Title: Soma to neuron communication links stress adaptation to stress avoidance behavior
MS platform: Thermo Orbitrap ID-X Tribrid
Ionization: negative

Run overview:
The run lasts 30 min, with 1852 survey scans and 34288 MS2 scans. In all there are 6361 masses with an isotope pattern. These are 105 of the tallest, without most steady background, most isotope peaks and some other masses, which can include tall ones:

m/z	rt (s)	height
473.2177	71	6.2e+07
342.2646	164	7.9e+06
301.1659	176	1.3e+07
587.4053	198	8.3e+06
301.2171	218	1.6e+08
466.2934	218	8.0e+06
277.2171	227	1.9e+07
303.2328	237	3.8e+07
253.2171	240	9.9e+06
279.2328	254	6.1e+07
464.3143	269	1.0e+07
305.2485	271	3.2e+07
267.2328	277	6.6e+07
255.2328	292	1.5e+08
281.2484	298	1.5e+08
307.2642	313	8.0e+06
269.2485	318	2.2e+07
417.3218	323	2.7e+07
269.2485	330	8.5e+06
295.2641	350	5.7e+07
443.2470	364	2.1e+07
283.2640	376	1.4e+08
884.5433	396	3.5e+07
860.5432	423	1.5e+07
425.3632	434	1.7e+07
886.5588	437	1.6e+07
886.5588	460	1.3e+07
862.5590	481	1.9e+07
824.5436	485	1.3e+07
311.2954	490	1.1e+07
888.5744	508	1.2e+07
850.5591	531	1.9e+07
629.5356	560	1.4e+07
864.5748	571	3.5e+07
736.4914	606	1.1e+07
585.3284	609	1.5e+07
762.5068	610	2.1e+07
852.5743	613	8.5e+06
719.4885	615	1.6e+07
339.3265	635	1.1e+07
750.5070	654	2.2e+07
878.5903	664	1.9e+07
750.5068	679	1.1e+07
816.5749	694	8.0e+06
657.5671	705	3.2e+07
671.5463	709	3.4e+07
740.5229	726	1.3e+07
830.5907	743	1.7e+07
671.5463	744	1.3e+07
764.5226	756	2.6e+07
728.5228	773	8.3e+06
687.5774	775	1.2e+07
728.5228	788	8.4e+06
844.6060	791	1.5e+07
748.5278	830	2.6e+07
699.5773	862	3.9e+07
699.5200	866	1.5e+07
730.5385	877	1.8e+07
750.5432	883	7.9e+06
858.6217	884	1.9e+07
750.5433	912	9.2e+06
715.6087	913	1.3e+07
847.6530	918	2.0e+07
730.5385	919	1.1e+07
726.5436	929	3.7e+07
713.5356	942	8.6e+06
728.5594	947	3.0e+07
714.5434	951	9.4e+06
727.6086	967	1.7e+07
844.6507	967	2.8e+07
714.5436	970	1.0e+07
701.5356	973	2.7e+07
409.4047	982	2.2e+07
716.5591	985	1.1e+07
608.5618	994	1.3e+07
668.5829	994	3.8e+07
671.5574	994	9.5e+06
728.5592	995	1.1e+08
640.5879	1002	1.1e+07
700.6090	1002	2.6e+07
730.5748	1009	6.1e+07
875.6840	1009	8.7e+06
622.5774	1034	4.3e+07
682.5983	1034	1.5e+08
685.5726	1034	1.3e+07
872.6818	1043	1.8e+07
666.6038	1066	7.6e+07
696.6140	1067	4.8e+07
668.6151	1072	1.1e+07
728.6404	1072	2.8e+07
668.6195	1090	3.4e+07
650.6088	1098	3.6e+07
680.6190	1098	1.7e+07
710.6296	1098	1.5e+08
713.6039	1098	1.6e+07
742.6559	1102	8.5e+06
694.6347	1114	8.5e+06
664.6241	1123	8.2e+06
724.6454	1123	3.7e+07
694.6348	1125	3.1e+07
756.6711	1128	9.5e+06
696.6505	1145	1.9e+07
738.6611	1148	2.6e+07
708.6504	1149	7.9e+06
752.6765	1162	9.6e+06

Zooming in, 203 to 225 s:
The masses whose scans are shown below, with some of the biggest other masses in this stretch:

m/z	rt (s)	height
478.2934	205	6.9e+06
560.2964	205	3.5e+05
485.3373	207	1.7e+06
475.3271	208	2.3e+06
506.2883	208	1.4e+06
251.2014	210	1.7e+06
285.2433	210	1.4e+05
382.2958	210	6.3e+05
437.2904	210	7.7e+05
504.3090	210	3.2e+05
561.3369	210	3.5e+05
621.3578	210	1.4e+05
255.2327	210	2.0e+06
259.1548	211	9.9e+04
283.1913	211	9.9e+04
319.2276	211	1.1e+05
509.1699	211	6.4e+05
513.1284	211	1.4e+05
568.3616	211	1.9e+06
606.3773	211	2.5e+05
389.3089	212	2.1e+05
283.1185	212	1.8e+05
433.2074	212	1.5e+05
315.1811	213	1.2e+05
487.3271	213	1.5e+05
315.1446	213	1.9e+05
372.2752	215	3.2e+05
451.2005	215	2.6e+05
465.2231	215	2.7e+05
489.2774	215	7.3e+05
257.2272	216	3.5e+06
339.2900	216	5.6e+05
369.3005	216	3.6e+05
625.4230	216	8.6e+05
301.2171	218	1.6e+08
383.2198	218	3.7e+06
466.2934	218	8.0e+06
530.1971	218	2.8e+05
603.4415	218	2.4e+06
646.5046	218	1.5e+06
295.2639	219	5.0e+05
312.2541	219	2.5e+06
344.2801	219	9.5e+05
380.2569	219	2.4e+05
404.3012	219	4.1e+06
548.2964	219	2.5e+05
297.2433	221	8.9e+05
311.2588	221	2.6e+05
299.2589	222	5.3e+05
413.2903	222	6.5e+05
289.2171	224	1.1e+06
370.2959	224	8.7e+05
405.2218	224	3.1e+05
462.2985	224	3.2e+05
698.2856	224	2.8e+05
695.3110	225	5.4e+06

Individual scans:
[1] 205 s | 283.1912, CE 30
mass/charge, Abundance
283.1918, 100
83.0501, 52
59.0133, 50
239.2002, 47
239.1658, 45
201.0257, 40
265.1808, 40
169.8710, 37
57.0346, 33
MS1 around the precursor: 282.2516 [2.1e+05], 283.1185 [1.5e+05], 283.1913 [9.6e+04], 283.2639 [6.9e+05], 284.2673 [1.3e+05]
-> Fragments: 83.0501 C5H7O-, 59.0133 C2H3O2-. Ion formula C16H27O4-; adduct and structure open.

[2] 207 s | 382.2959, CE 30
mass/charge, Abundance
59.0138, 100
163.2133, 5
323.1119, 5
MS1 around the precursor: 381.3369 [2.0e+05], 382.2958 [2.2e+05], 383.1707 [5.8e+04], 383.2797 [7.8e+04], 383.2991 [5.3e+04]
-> Ion formula C22H40NO4-; adduct and structure open.

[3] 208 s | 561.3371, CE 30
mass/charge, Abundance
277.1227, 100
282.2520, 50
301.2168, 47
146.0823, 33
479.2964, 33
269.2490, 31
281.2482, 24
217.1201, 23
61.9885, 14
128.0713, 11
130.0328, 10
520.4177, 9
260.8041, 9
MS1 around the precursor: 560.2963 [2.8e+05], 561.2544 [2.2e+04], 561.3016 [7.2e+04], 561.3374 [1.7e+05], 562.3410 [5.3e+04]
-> Unassigned.

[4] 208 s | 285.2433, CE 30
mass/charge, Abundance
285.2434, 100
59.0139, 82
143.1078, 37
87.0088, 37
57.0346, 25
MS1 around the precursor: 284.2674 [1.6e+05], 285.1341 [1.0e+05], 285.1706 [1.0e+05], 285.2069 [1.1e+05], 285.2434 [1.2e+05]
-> Assigned ions: 143.1078 C8H15O2-, 87.0088 C3H3O3-, 59.0139 C2H3O2-, 57.0346 C3H5O-. Ion formula C17H33O3-; adduct and structure open.

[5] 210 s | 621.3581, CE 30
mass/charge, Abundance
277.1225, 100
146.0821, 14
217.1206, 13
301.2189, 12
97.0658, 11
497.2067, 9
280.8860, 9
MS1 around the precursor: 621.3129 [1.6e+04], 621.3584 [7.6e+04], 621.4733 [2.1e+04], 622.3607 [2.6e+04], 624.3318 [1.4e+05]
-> Not annotated.

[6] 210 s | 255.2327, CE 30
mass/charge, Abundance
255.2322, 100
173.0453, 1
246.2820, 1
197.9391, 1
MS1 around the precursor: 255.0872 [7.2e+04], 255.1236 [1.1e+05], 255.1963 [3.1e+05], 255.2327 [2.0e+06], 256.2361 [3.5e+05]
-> Tentative composition C16H31O2-. This scan alone may not settle the call.

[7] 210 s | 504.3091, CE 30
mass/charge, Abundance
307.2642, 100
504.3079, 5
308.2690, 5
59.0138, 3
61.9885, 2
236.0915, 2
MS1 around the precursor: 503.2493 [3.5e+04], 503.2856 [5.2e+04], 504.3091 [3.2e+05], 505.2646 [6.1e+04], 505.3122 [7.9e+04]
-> Ion C25H47NO7P-, likely [M-H]- of C25H48NO7P; structure open.

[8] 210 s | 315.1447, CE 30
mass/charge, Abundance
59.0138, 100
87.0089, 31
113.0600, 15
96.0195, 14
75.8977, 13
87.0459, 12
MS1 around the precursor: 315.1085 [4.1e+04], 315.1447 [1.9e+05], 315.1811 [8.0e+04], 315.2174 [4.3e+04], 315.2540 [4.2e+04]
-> Ion formula C15H23O7-; adduct and structure open. This scan alone may not settle the call. The spectrum may be mixed.

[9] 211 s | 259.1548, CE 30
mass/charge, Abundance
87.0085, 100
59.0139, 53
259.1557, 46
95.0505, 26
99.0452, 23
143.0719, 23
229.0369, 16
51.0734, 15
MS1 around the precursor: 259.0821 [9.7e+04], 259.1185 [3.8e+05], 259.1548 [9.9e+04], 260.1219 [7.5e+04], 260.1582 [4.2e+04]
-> No annotation. The spectrum may be mixed.

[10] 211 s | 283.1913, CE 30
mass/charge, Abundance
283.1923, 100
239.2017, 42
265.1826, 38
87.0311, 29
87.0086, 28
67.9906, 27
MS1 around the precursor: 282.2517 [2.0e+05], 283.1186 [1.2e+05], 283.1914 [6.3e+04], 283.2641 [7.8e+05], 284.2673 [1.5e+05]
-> Neutral losses: CO2 to 239.2017. Assigned ions: 239.2017 C15H27O2-, 87.0086 C3H3O3-. Ion C16H27O4-, likely [M-H]- of C16H28O4; structure open. The spectrum may be mixed.
Structure candidates for C16H28O4 [M-H]-, most likely first: Koninginin A, CCCCCCC1OC23OC1CCC2C(O)CCC3O (0.06); not listed (0.94)

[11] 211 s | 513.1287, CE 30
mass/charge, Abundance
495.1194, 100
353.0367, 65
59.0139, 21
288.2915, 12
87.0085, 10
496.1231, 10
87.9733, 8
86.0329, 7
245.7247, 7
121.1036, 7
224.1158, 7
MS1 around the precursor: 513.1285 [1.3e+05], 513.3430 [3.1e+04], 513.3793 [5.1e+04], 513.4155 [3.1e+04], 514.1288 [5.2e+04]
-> Neutral losses: H2O to 495.1194. The spectrum may be mixed.

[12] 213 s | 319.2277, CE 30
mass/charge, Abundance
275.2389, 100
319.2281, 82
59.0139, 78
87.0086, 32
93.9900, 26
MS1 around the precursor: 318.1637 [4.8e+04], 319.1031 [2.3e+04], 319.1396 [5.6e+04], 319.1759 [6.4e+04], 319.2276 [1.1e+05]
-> Assigned ions: 275.2389 C19H31O-, 87.0086 C3H3O3-, 59.0139 C2H3O2-. Ion C20H31O3-, likely [M-H]- of C20H32O3; structure open.

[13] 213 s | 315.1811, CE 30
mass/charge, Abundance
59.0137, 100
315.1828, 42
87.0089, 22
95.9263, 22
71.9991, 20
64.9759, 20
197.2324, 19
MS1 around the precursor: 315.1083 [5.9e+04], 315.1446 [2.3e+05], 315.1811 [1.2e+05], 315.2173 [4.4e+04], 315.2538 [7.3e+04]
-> Assigned product ions: 87.0089 C3H3O3-, 59.0137 C2H3O2-. Tentative composition C16H27O6-. The spectrum may be mixed.

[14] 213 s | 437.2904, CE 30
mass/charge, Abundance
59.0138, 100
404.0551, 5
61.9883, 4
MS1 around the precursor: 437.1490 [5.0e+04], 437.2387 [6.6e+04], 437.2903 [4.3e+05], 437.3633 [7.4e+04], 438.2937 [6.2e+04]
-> Tentative composition C25H41O6-. This scan alone may not settle the call.

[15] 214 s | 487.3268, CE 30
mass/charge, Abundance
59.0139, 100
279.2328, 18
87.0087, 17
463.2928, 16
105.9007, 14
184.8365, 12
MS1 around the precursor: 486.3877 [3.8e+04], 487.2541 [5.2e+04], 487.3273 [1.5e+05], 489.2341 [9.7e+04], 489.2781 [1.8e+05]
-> Assigned ions: 279.2328 C18H31O2-, 87.0087 C3H3O3-, 59.0139 C2H3O2-. Ion formula C26H47O8-; adduct and structure open.

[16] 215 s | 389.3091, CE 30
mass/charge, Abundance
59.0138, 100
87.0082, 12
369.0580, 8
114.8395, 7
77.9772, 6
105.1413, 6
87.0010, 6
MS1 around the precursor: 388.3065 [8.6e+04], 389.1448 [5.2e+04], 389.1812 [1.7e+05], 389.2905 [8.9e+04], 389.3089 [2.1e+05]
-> Tentative composition C21H42NO5-. What was isolated is the M+1 isotope of that ion. The spectrum may be mixed.

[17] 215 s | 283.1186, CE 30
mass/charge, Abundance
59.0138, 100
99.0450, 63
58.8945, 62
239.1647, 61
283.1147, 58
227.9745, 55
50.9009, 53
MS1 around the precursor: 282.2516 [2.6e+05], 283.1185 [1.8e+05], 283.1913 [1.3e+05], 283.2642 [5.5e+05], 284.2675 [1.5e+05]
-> Tentative composition C14H19O6-. This scan alone may not settle the call. The spectrum may be mixed.

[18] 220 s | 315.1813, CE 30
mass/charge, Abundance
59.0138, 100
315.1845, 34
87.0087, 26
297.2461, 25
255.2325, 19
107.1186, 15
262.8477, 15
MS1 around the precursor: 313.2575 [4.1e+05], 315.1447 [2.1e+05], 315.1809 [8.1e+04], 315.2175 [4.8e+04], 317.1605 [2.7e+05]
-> Tentative composition C16H27O6-. This scan alone may not settle the call. The spectrum may be mixed.

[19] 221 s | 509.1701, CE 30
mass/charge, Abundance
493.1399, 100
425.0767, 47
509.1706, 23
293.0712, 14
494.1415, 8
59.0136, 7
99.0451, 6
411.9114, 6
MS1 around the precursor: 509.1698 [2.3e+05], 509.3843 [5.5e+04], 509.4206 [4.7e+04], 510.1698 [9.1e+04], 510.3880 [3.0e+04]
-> Ranked ion formulas (unconfirmed): C21H35O10P2-, score 0.57; C22H29N4O8S-, score 0.15. Top candidate: [M-H]- of C21H36O10P2. Under C21H35O10P2-: fragments: 493.1399 C20H31O10P2-, 425.0767 C15H23O10P2-, 293.0712 C11H19O5P2-.

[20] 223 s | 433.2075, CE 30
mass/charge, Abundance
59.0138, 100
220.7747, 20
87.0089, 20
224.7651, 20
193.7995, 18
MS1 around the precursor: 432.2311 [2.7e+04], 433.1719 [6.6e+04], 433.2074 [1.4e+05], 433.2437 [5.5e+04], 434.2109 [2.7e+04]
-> Assigned product ions: 87.0089 C3H3O3-, 59.0138 C2H3O2-. Tentative composition C20H33O10-. The spectrum may be mixed.

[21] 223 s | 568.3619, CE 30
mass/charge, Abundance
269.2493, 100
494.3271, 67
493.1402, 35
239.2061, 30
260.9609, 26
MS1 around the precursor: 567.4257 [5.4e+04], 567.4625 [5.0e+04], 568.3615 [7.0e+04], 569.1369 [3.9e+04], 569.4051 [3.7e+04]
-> Tentative composition C27H55NO9P-. This scan alone may not settle the call.

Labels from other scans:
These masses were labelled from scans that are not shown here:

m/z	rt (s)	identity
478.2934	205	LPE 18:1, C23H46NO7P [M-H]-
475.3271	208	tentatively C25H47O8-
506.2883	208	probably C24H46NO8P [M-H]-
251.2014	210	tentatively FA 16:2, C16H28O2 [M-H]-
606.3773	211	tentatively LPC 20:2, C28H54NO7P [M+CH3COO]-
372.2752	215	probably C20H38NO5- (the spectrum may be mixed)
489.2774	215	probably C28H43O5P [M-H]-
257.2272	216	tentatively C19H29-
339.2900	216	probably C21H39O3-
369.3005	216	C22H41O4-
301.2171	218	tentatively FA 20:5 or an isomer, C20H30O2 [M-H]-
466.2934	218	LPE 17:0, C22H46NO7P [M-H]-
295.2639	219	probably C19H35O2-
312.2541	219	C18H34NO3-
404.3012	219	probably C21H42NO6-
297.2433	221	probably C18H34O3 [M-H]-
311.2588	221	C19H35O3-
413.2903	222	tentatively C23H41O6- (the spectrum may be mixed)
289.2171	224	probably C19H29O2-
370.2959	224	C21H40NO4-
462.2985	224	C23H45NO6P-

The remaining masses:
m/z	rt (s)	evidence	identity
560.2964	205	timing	probably [M-H+CH3COONa]- of the molecule that gives 478.2934 (LPE 18:1)
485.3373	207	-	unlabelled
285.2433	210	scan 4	C17H33O3-
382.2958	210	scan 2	C22H40NO4-
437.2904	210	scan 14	tentatively C25H41O6-
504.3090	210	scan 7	probably C25H48NO7P [M-H]-
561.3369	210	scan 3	unlabelled
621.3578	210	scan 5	unlabelled
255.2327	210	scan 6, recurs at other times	tentatively C16H31O2- (perhaps background, or a peak's tail)
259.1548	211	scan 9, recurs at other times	unlabelled (perhaps background, or a peak's tail)
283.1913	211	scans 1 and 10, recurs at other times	probably C16H28O4 [M-H]- (the spectrum may be mixed) (perhaps background, or a peak's tail)
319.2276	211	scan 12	probably C20H32O3 [M-H]-
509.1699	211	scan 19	unlabelled
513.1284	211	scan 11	unlabelled
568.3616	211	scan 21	tentatively C27H55NO9P-
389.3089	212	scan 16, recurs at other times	perhaps an isotope peak of C21H42NO5- (perhaps background, or a peak's tail)
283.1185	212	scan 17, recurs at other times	tentatively C14H19O6- (the spectrum may be mixed) (perhaps background, or a peak's tail)
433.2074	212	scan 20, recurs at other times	tentatively C20H33O10- (the spectrum may be mixed) (perhaps background, or a peak's tail)
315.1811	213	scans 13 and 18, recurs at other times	tentatively C16H27O6- (the spectrum may be mixed) (perhaps background, or a peak's tail)
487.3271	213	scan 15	C26H47O8-
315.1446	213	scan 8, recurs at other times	probably C15H23O7- (the spectrum may be mixed) (perhaps background, or a peak's tail)
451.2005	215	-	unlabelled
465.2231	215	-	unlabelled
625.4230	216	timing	probably [2M+Na-2H]- of the molecule that gives 301.2171 (tentatively FA 20:5 or an isomer)
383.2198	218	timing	probably [M-H+CH3COONa]- of the molecule that gives 301.2171 (tentatively FA 20:5 or an isomer)
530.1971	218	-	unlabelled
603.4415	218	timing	probably [2M-H]- of the molecule that gives 301.2171 (tentatively FA 20:5 or an isomer)
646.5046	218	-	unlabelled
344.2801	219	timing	probably [M-H]- of the molecule that gives 404.3012 (C19H39NO4)
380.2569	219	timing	probably [M+Cl]- of the molecule that gives 404.3012 (C19H39NO4)
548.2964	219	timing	probably [M-H+CH3COONa]- of the molecule that gives 466.2934 (LPE 17:0)
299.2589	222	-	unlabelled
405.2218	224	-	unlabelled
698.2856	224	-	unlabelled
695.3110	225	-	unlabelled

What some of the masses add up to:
- At 205 s, 2 masses probably come from one molecule, LPE 18:1 (C23H46NO7P): 478.2934 [M-H]- and 560.2964 [M-H+CH3COONa]-.
- At 218 s, 2 masses probably come from one molecule, LPE 17:0 (C22H46NO7P): 466.2934 [M-H]- and 548.2964 [M-H+CH3COONa]-.
- At 218 s, 4 masses probably come from one molecule, tentatively FA 20:5 or an isomer (C20H30O2): 301.2171 [M-H]-, 383.2198 [M-H+CH3COONa]-, 603.4415 [2M-H]- and 625.4230 [2M+Na-2H]-.
- At 219 s, 3 masses probably come from one molecule, C19H39NO4: 404.3012 [M+CH3COO]-, 344.2801 [M-H]- and 380.2569 [M+Cl]-.